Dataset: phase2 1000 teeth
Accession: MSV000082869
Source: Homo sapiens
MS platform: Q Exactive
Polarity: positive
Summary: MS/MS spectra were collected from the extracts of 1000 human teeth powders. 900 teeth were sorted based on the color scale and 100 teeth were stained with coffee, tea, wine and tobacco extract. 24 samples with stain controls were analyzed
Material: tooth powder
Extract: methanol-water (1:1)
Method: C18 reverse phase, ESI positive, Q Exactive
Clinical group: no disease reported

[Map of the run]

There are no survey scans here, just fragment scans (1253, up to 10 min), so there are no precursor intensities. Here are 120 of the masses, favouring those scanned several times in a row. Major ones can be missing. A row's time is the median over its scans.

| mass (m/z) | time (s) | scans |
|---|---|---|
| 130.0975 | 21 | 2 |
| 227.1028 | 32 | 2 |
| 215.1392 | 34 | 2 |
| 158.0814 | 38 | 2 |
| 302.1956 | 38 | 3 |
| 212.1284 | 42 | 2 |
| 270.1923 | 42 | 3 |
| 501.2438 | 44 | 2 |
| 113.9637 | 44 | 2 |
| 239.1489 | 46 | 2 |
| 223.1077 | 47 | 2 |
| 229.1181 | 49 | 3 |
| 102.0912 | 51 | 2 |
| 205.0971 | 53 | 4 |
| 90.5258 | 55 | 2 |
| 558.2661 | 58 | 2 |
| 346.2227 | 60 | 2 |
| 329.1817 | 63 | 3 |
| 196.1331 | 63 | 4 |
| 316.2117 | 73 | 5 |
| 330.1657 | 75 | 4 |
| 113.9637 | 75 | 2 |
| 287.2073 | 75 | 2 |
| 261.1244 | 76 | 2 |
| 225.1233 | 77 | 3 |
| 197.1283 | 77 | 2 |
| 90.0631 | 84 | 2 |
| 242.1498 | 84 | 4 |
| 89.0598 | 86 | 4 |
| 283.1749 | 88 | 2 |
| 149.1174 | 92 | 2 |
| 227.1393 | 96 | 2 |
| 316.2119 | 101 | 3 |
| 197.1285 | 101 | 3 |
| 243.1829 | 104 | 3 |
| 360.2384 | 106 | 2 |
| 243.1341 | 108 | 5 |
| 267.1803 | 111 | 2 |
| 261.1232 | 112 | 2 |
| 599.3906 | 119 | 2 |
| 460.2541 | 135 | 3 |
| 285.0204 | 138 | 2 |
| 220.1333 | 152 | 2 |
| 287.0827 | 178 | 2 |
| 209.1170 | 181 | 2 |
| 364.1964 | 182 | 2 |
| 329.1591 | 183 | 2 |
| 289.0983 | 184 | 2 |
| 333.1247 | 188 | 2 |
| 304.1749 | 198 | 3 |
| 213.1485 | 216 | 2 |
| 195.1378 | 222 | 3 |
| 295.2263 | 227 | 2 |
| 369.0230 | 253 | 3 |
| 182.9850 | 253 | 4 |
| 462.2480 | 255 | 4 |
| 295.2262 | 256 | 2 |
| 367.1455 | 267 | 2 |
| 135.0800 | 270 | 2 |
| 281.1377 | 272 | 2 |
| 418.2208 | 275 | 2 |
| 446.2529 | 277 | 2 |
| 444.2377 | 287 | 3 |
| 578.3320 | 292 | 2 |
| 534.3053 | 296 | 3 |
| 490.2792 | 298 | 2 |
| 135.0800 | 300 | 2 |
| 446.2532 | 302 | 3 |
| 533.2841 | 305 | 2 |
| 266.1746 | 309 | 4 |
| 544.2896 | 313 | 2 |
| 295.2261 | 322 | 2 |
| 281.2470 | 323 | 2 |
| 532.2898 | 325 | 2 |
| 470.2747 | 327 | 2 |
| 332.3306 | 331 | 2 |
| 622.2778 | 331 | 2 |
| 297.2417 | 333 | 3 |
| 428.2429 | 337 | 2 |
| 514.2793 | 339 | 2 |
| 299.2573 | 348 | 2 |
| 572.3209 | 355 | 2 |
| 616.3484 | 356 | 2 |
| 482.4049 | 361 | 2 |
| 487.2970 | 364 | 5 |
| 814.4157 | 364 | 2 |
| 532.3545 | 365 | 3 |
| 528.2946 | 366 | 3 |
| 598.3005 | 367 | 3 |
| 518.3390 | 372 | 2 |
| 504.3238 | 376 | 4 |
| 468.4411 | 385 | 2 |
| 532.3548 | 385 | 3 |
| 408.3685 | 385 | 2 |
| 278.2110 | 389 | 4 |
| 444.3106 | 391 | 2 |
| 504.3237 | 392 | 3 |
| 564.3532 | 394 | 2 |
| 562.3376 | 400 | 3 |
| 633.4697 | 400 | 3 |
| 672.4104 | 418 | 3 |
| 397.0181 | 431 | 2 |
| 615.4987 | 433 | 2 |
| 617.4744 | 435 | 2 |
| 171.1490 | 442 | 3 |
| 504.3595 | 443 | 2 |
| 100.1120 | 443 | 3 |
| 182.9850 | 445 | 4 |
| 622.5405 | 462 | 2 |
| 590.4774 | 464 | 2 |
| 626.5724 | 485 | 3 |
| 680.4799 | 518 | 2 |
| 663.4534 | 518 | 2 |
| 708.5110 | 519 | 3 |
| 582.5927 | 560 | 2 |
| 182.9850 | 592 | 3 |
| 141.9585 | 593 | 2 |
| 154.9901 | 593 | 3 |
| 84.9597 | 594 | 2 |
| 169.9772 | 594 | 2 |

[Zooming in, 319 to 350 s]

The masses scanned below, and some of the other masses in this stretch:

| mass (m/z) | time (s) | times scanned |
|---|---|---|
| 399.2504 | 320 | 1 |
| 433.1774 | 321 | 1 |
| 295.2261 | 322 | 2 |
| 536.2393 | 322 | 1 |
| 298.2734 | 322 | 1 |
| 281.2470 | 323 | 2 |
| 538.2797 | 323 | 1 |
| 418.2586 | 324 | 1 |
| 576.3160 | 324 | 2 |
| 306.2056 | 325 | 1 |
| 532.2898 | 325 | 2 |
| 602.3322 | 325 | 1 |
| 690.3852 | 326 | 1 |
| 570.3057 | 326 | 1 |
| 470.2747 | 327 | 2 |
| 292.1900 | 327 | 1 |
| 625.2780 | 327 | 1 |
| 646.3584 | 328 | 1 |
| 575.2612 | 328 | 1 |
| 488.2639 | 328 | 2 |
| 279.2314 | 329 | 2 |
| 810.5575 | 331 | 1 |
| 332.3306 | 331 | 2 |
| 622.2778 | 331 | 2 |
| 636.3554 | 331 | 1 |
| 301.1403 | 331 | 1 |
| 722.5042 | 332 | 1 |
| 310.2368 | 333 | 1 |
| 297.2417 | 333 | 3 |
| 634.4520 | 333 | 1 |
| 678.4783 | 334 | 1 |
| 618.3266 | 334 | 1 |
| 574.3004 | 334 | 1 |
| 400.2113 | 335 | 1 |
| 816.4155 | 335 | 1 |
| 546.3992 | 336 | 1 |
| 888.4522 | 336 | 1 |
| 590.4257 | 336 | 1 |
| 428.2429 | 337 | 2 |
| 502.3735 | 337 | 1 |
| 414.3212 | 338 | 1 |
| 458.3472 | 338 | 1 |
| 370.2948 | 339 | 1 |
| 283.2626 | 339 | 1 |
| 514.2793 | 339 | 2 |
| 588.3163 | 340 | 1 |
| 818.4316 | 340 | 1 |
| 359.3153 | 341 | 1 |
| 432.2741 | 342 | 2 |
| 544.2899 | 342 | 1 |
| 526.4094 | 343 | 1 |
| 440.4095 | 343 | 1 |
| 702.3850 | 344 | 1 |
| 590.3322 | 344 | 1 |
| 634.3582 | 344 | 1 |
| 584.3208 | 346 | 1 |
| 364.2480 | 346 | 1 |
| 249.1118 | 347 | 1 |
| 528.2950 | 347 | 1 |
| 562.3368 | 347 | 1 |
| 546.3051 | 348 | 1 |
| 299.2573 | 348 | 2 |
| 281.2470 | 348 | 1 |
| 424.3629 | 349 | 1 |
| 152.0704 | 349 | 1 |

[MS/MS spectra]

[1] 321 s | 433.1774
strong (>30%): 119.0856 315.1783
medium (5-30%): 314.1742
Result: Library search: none. Ranked ion formulas (unconfirmed): C22H29N2O5S+ 0.12. Low-mass fragments fit 119.0856 C9H11+.

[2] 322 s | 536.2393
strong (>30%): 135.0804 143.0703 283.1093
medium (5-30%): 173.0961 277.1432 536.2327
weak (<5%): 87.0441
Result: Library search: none. Ranked ion formulas (unconfirmed): C29H34N3O7+ 0.39. Low-mass fragments fit 143.0703 C7H11O3+, 135.0804 C9H11O+.

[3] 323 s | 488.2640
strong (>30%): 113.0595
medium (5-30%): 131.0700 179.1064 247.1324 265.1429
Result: The ion is C27H38NO7+. Likely class: Benzene and substituted derivatives.
Peak assignments: 113.0595: C6H9O2+; 131.0700: C6H11O3+; 179.1064: C11H15O2+; 247.1324: C15H19O3+; 265.1429: C15H21O4+

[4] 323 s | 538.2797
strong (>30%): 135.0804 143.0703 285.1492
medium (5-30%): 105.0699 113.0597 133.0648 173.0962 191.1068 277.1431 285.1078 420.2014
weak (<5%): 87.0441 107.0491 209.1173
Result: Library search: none. Ranked ion formulas (unconfirmed): C31H40NO7+ 0.74. Under C31H40NO7+: assigned ions: 420.2014 C22H30NO7+, 285.1492 C18H21O3+, 277.1431 C16H21O4+, 209.1173 C12H17O3+, 191.1068 C12H15O2+, 173.0962 C12H13O+, 143.0703 C7H11O3+, 135.0804 C9H11O+, 133.0648 C9H9O+, 113.0597 C6H9O2+, 107.0491 C7H7O+, 105.0699 C8H9+, 87.0441 C4H7O2+.

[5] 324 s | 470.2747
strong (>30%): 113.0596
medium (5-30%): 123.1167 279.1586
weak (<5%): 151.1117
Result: C24H40NO8+; most likely C24H36O8 as [M+NH4]+. No structure assigned.
Peak assignments: 113.0596: C6H9O2+; 123.1167: C9H15+; 151.1117: C10H15O+; 279.1586: C16H23O4+

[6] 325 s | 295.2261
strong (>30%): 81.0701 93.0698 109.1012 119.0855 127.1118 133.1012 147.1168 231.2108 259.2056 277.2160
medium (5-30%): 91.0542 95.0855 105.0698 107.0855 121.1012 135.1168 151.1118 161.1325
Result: The ion is C18H31O3+.
Peak assignments: 81.0701: C6H9+; 91.0542: C7H7+; 93.0698: C7H9+; 95.0855: C7H11+; 105.0698: C8H9+; 107.0855: C8H11+; 109.1012: C8H13+; 119.0855: C9H11+; 121.1012: C9H13+; 127.1118: C8H15O+; 133.1012: C10H13+; 135.1168: C10H15+; 147.1168: C11H15+; 151.1118: C10H15O+; 161.1325: C12H17+; 231.2108: C17H27+ (CH2O2 + H2O lost); 259.2056: C18H27O+ (2 H2O lost); 277.2160: C18H29O2+ (H2O lost)

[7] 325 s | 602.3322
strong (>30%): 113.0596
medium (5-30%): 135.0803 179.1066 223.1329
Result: Tentatively C=C(C)C(=O)OCCOCCOCCOc1ccc(C(C)(C)c2ccc(OCCOCCOC(=O)C(=C)C)cc2)cc1 (C33H44O9, [M+NH4]+). Likely class: Benzene and substituted derivatives.
Peak assignments: 113.0596: C6H9O2+; 135.0803: C9H11O+; 179.1066: C11H15O2+; 223.1329: C13H19O3+
Chance of each structure for C33H44O9 [M+NH4]+: C=C(C)C(=O)OCCOCCOCCOc1ccc(C(C)(C)c2ccc(OCCOCCOC(=O)C(=C)C)cc2)cc1 (65%); none of these (35%)

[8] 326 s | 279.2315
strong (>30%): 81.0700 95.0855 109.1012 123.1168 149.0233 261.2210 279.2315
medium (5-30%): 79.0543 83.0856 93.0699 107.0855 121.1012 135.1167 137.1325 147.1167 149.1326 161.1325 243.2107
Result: The ion is C18H31O2+.
Peak assignments: 79.0543: C6H7+; 81.0700: C6H9+; 83.0856: C6H11+; 93.0699: C7H9+; 95.0855: C7H11+; 107.0855: C8H11+; 109.1012: C8H13+; 121.1012: C9H13+; 123.1168: C9H15+; 135.1167: C10H15+; 137.1325: C10H17+; 147.1167: C11H15+; 149.1326: C11H17+; 161.1325: C12H17+; 243.2107: C18H27+ (2 H2O lost); 261.2210: C18H29O+ (H2O lost); 279.2315: C18H31O2+ precursor

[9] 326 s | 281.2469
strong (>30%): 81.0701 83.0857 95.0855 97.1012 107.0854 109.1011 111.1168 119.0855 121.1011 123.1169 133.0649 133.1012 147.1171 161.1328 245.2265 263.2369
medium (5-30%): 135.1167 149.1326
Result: The ion is C18H33O2+. Likely class: Fatty Acyls.
Peak assignments: 81.0701: C6H9+; 83.0857: C6H11+; 95.0855: C7H11+; 97.1012: C7H13+; 107.0854: C8H11+; 109.1011: C8H13+; 111.1168: C8H15+; 119.0855: C9H11+; 121.1011: C9H13+; 123.1169: C9H15+; 133.1012: C10H13+; 135.1167: C10H15+; 147.1171: C11H15+; 149.1326: C11H17+; 245.2265: C18H29+ (2 H2O lost); 263.2369: C18H31O+ (H2O lost)

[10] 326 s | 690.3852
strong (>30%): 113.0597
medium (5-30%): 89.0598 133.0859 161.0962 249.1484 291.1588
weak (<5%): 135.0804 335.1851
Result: [M+NH4]+ of C37H52O11; a weak lead is C=C(C)C(=O)OCCOCCOCCOCCOc1ccc(C(C)(C)c2ccc(OCCOCCOCCOC(=O)C(=C)C)cc2)cc1 or something close to it. Likely class: Benzene and substituted derivatives.
Peak assignments: 113.0597: C6H9O2+; 135.0804: C9H11O+; 161.0962: C11H13O+; 249.1484: C15H21O3+; 291.1588: C17H23O4+; 335.1851: C19H27O5+
Chance of each structure for C37H52O11 [M+NH4]+: C=C(C)C(=O)OCCOCCOCCOCCOc1ccc(C(C)(C)c2ccc(OCCOCCOCCOC(=O)C(=C)C)cc2)cc1 (31%); none of these (69%)

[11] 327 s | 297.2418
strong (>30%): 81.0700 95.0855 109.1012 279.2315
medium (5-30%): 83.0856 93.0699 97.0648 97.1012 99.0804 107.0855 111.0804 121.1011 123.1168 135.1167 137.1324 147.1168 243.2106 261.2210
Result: The ion is C18H33O3+.
Peak assignments: 81.0700: C6H9+; 83.0856: C6H11+; 93.0699: C7H9+; 95.0855: C7H11+; 97.0648: C6H9O+; 97.1012: C7H13+; 99.0804: C6H11O+; 107.0855: C8H11+; 109.1012: C8H13+; 111.0804: C7H11O+; 121.1011: C9H13+; 123.1168: C9H15+; 135.1167: C10H15+; 137.1324: C10H17+; 147.1168: C11H15+; 243.2106: C18H27+ (3 H2O lost); 261.2210: C18H29O+ (2 H2O lost); 279.2315: C18H31O2+ (H2O lost)

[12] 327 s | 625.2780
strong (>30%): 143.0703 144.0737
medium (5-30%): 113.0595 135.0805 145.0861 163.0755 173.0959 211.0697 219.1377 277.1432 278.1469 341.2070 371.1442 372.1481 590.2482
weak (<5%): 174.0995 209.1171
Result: [2M+H]+ of C19H20O4; a weak lead is Benzyl butyl phthalate, CCCCOC(=O)c1ccccc1C(=O)OCc1ccccc1 or something close to it. This ion alone may not settle the call.
Peak assignments: 113.0595: C6H9O2+; 135.0805: C9H11O+; 143.0703: C7H11O3+; 145.0861: C7H13O3+; 163.0755: C10H11O2+; 173.0959: C12H13O+; 209.1171: C12H17O3+; 219.1377: C14H19O2+; 277.1432: C16H21O4+; 371.1442: C28H19O+

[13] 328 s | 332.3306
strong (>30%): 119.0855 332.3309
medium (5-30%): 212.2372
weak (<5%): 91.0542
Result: The ion is C23H42N+. Likely class: Benzene and substituted derivatives.
Peak assignments: 91.0542: C7H7+; 119.0855: C9H11+; 212.2372: C14H30N+; 332.3309: C23H42N+ precursor

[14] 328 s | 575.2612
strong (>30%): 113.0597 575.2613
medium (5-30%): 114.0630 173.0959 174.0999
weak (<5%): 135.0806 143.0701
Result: Ion formula probably C32H40NaO8+.
Peak assignments: 113.0597: C6H9O2+; 135.0806: C9H11O+; 143.0701: C7H11O3+; 173.0959: C12H13O+; 575.2613: C32H40NaO8+ precursor

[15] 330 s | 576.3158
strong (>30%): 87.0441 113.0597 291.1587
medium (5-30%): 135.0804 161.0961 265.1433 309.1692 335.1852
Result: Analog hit: a known compound | C=C(C)C(=O)OCCOCCOCCOc1ccc(C(C)(C)c2ccc(OCCOCCOCCOC(=O)C(=C)C)cc2)cc1 | [M+NH4]+ | delta -70.0419 | -C4H6O. Ion C31H46NO9+, neutral C31H42O9. The link is tentative.
Peak assignments: 87.0441: C4H7O2+; 113.0597: C6H9O2+; 135.0804: C9H11O+; 161.0961: C11H13O+; 265.1433: C15H21O4+; 291.1587: C17H23O4+; 309.1692: C17H25O5+; 335.1852: C19H27O5+

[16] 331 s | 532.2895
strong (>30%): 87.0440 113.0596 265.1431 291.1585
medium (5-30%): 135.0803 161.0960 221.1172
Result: C29H42NO8+; most likely C29H38O8 as [M+NH4]+. No structure assigned. Likely class: Benzene and substituted derivatives.
Peak assignments: 87.0440: C4H7O2+; 113.0596: C6H9O2+; 135.0803: C9H11O+; 161.0960: C11H13O+; 221.1172: C13H17O3+; 265.1431: C15H21O4+; 291.1585: C17H23O4+
Chance of each structure for C29H38O8 [M+NH4]+: C=C(C)C(=O)OCCOCCOc1ccc(C(C)(C)c2ccc(OCCOCCOC(C)=O)cc2)cc1 (in silico) (22%); none of these (78%)

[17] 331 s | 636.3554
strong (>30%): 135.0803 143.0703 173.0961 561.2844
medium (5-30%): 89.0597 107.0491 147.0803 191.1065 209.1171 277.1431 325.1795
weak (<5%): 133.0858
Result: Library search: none. Formula: undetermined. Low-mass fragments fit 143.0703 C7H11O3+, 135.0803 C9H11O+, 107.0491 C7H7O+, 89.0597 C4H9O2+.

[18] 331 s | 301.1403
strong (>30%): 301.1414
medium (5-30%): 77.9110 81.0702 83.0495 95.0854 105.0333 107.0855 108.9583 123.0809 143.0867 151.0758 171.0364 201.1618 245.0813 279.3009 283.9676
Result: Ion formula probably C16H22NaO4+.
Peak assignments: 81.0702: C6H9+; 83.0495: C5H7O+; 95.0854: C7H11+; 105.0333: C7H5O+; 107.0855: C8H11+; 123.0809: C8H11O+; 151.0758: C9H11O2+; 301.1414: C16H22NaO4+ precursor

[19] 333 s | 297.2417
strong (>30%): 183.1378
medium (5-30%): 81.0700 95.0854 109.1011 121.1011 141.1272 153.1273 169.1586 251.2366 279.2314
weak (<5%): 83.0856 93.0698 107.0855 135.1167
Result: The ion is C18H33O3+.
Peak assignments: 81.0700: C6H9+; 83.0856: C6H11+; 93.0698: C7H9+; 95.0854: C7H11+; 107.0855: C8H11+; 109.1011: C8H13+; 121.1011: C9H13+; 135.1167: C10H15+; 141.1272: C9H17O+; 153.1273: C10H17O+; 169.1586: C11H21O+; 183.1378: C11H19O2+; 251.2366: C17H31O+ (CH2O2 lost); 279.2314: C18H31O2+ (H2O lost)

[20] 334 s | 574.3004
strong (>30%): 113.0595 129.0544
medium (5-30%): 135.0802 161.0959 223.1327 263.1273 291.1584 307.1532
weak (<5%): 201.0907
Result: [M+NH4]+ of C31H40O9; a weak lead is C=C(C)C(=O)OCCOCCOc1ccc(C(C)(C)c2ccc(OCCOOCCOC(=O)C(=C)C)cc2)cc1 or something close to it. Likely class: Benzene and substituted derivatives.
Peak assignments: 113.0595: C6H9O2+; 129.0544: C6H9O3+; 135.0802: C9H11O+; 161.0959: C11H13O+; 201.0907: C13H13O2+; 223.1327: C13H19O3+; 263.1273: C15H19O4+; 291.1584: C17H23O4+; 307.1532: C17H23O5+
Chance of each structure for C31H40O9 [M+NH4]+: C=C(C)C(=O)OCCOCCOc1ccc(C(C)(C)c2ccc(OCCOOCCOC(=O)C(=C)C)cc2)cc1 (19%); C=C(C)C(=O)OCCOCCOc1ccc(C(C)(C)c2ccc(OCCOCCOC(=O)C(=C)CO)cc2)cc1 (in silico) (3%); none of these (78%)

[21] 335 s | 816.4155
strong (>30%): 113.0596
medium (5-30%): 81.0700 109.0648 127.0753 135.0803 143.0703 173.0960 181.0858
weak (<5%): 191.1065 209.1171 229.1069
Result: Ion formula probably C43H62NO14+.
Peak assignments: 81.0700: C6H9+; 109.0648: C7H9O+; 113.0596: C6H9O2+; 127.0753: C7H11O2+; 135.0803: C9H11O+; 143.0703: C7H11O3+; 173.0960: C12H13O+; 181.0858: C10H13O3+; 191.1065: C12H15O2+; 209.1171: C12H17O3+; 229.1069: C11H17O5+

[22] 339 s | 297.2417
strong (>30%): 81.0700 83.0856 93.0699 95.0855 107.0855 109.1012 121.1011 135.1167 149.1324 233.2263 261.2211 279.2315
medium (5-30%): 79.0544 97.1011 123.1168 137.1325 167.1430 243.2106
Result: The ion is C18H33O3+.
Peak assignments: 79.0544: C6H7+; 81.0700: C6H9+; 83.0856: C6H11+; 93.0699: C7H9+; 95.0855: C7H11+; 97.1011: C7H13+; 107.0855: C8H11+; 109.1012: C8H13+; 121.1011: C9H13+; 123.1168: C9H15+; 135.1167: C10H15+; 137.1325: C10H17+; 149.1324: C11H17+; 167.1430: C11H19O+; 233.2263: C17H29+ (CH2O2 + H2O lost); 243.2106: C18H27+ (3 H2O lost); 261.2211: C18H29O+ (2 H2O lost); 279.2315: C18H31O2+ (H2O lost)

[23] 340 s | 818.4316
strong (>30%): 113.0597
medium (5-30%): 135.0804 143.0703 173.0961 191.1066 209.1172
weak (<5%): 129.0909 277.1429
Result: C43H64NO14+; most likely C43H60O14 as [M+NH4]+. No structure assigned. Likely class: Benzene and substituted derivatives.
Peak assignments: 113.0597: C6H9O2+; 129.0909: C7H13O2+; 135.0804: C9H11O+; 143.0703: C7H11O3+; 173.0961: C12H13O+; 191.1066: C12H15O2+; 209.1172: C12H17O3+; 277.1429: C16H21O4+

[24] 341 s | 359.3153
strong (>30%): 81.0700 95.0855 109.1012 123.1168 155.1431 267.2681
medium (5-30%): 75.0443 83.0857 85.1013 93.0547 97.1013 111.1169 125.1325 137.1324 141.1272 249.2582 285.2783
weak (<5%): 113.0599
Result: C21H43O4+; most likely C21H42O4 as [M+H]+. No structure assigned.
Peak assignments: 75.0443: C3H7O2+; 81.0700: C6H9+; 83.0857: C6H11+; 85.1013: C6H13+; 93.0547: C3H9O3+; 95.0855: C7H11+; 97.1013: C7H13+; 109.1012: C8H13+; 111.1169: C8H15+; 113.0599: C6H9O2+; 123.1168: C9H15+; 125.1325: C9H17+; 137.1324: C10H17+; 141.1272: C9H17O+; 155.1431: C10H19O+; 249.2582: C18H33+; 267.2681: C18H35O+ (C3H8O3 lost); 285.2783: C18H37O2+ (C3H6O2 lost)

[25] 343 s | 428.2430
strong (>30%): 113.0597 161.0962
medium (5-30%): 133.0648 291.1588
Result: The ion is C25H34NO5+. Likely class: Benzene and substituted derivatives.
Peak assignments: 113.0597: C6H9O2+; 133.0648: C9H9O+; 161.0962: C11H13O+; 291.1588: C17H23O4+

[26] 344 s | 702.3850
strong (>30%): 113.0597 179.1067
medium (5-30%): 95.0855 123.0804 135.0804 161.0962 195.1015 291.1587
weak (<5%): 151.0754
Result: Ion formula probably C38H56NO11+.
Peak assignments: 95.0855: C7H11+; 113.0597: C6H9O2+; 123.0804: C8H11O+; 135.0804: C9H11O+; 151.0754: C9H11O2+; 161.0962: C11H13O+; 179.1067: C11H15O2+; 195.1015: C11H15O3+; 291.1587: C17H23O4+

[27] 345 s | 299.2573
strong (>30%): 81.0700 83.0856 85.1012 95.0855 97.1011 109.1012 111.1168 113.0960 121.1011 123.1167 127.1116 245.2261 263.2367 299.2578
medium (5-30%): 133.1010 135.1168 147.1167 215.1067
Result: The ion is C18H35O3+.
Peak assignments: 81.0700: C6H9+; 83.0856: C6H11+; 85.1012: C6H13+; 95.0855: C7H11+; 97.1011: C7H13+; 109.1012: C8H13+; 111.1168: C8H15+; 113.0960: C7H13O+; 121.1011: C9H13+; 123.1167: C9H15+; 127.1116: C8H15O+; 133.1010: C10H13+; 135.1168: C10H15+; 147.1167: C11H15+; 245.2261: C18H29+ (3 H2O lost); 263.2367: C18H31O+ (2 H2O lost); 299.2578: C18H35O3+ precursor

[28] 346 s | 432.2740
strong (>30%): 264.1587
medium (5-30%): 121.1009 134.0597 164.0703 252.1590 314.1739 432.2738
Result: The ion is C25H38NO5+.
Peak assignments: 121.1009: C9H13+; 134.0597: C8H8NO+; 164.0703: C9H10NO2+; 252.1590: C14H22NO3+; 264.1587: C15H22NO3+; 314.1739: C19H24NO3+; 432.2738: C25H38NO5+ precursor

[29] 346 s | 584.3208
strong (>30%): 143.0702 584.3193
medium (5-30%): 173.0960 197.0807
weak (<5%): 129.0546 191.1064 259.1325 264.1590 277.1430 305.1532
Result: Ion formula probably C31H47NNaO8+. This ion alone may not settle the call.
Peak assignments: 129.0546: C6H9O3+; 143.0702: C7H11O3+; 173.0960: C12H13O+; 191.1064: C12H15O2+; 197.0807: C10H13O4+; 259.1325: C16H19O3+; 264.1590: C15H22NO3+; 277.1430: C16H21O4+; 305.1532: C21H21O2+; 584.3193: C31H47NNaO8+ precursor

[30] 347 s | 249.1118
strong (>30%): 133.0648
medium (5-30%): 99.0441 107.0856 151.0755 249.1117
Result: C14H17O4+; most likely C14H16O4 as [M+H]+. No structure assigned.
Peak assignments: 99.0441: C5H7O2+; 107.0856: C8H11+; 133.0648: C9H9O+; 151.0755: C9H11O2+ (C5H6O2 lost); 249.1117: C14H17O4+ precursor

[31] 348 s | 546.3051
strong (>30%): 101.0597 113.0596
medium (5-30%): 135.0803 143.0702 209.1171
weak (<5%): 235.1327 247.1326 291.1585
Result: Ion formula probably C30H44NO8+. This ion alone may not settle the call.
Peak assignments: 101.0597: C5H9O2+; 113.0596: C6H9O2+; 135.0803: C9H11O+; 143.0702: C7H11O3+; 209.1171: C12H17O3+; 235.1327: C14H19O3+; 247.1326: C15H19O3+; 291.1585: C17H23O4+

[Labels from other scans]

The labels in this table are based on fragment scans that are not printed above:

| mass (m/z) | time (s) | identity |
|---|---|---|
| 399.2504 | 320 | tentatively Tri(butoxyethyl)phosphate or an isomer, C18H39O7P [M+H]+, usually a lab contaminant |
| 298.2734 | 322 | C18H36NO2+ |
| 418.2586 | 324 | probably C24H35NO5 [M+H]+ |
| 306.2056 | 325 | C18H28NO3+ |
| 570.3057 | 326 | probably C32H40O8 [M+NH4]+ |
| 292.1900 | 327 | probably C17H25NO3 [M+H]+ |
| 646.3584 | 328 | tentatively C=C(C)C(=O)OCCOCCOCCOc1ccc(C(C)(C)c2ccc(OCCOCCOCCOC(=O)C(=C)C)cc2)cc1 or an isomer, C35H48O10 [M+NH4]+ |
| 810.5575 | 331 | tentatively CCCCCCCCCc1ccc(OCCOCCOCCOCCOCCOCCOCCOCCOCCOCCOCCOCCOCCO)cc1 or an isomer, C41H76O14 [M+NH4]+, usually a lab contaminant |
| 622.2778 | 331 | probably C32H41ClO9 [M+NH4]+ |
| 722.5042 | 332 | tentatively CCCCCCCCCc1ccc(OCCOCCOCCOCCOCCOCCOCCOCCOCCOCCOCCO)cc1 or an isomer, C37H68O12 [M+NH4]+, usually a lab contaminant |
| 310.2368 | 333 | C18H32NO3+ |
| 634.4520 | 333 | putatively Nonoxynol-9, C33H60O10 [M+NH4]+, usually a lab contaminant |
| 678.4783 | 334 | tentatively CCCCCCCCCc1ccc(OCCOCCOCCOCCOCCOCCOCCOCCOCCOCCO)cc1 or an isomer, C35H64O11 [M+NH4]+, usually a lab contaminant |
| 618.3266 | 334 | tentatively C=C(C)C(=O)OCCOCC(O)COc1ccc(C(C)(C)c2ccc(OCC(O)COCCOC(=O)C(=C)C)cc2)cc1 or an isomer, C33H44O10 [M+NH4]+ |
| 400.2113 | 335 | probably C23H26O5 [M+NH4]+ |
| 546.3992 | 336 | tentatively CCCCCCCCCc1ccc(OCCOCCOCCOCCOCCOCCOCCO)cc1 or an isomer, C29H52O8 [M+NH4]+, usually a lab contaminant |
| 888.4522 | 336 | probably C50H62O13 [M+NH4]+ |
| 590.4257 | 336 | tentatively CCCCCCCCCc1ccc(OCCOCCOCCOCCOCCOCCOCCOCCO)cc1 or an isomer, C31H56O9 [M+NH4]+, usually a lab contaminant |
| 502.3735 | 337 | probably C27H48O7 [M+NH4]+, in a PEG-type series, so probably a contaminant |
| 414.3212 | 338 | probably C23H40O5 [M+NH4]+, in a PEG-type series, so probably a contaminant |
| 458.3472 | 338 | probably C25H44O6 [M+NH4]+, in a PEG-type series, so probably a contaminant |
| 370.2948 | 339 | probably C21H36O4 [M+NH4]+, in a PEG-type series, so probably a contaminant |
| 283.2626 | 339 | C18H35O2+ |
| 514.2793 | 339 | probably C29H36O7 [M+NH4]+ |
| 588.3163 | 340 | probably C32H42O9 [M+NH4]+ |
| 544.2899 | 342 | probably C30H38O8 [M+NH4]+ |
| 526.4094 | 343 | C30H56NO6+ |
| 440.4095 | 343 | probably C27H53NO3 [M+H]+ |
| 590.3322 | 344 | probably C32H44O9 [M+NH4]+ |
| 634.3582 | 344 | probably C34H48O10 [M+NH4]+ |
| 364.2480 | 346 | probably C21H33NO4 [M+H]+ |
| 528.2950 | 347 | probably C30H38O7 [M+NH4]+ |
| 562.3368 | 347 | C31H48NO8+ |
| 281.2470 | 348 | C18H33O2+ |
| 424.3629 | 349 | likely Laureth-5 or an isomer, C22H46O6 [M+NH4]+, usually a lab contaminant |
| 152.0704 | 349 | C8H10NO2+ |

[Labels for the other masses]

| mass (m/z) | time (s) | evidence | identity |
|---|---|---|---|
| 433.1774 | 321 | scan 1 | unlabelled |
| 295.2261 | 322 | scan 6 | C18H31O3+ |
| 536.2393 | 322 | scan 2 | unlabelled |
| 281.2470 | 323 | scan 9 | C18H33O2+ |
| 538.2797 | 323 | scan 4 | unlabelled |
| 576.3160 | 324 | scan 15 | probably C31H42O9 [M+NH4]+ |
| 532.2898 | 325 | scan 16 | probably C29H38O8 [M+NH4]+ |
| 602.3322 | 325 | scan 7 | tentatively C=C(C)C(=O)OCCOCCOCCOc1ccc(C(C)(C)c2ccc(OCCOCCOC(=O)C(=C)C)cc2)cc1, C33H44O9 [M+NH4]+, usually a lab contaminant |
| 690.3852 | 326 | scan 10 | tentatively C=C(C)C(=O)OCCOCCOCCOCCOc1ccc(C(C)(C)c2ccc(OCCOCCOCCOC(=O)C(=C)C)cc2)cc1 or an isomer, C37H52O11 [M+NH4]+, usually a lab contaminant |
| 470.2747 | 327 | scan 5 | probably C24H36O8 [M+NH4]+ |
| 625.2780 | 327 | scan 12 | tentatively Benzyl butyl phthalate or an isomer, C19H20O4 [2M+H]+, usually a lab contaminant |
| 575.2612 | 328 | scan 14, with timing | probably [M+Na]+ of the molecule that gives 570.3057 (C32H40O8) |
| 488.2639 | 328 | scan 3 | C27H38NO7+ |
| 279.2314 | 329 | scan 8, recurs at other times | C18H31O2+ (perhaps background, or a peak's tail) |
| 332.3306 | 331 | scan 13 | C23H42N+ |
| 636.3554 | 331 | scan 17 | unlabelled |
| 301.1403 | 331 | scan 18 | tentatively C16H22NaO4+ |
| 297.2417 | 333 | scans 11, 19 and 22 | C18H33O3+ |
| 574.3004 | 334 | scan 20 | tentatively C=C(C)C(=O)OCCOCCOc1ccc(C(C)(C)c2ccc(OCCOOCCOC(=O)C(=C)C)cc2)cc1 or an isomer, C31H40O9 [M+NH4]+ |
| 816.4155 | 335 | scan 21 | tentatively C43H62NO14+ |
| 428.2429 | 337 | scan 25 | C25H34NO5+ |
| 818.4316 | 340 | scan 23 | probably C43H60O14 [M+NH4]+ |
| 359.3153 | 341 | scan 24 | probably C21H42O4 [M+H]+ |
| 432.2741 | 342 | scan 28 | C25H38NO5+ |
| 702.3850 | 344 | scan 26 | tentatively C38H56NO11+ |
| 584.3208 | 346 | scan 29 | tentatively C31H47NNaO8+ |
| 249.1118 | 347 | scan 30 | probably C14H16O4 [M+H]+ |
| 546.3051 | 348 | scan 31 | tentatively C30H44NO8+ |
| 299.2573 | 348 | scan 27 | C18H35O3+ |

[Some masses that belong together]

- At 326 s, 2 masses probably come from one molecule, C32H40O8: 570.3057 [M+NH4]+ and 575.2612 [M+Na]+.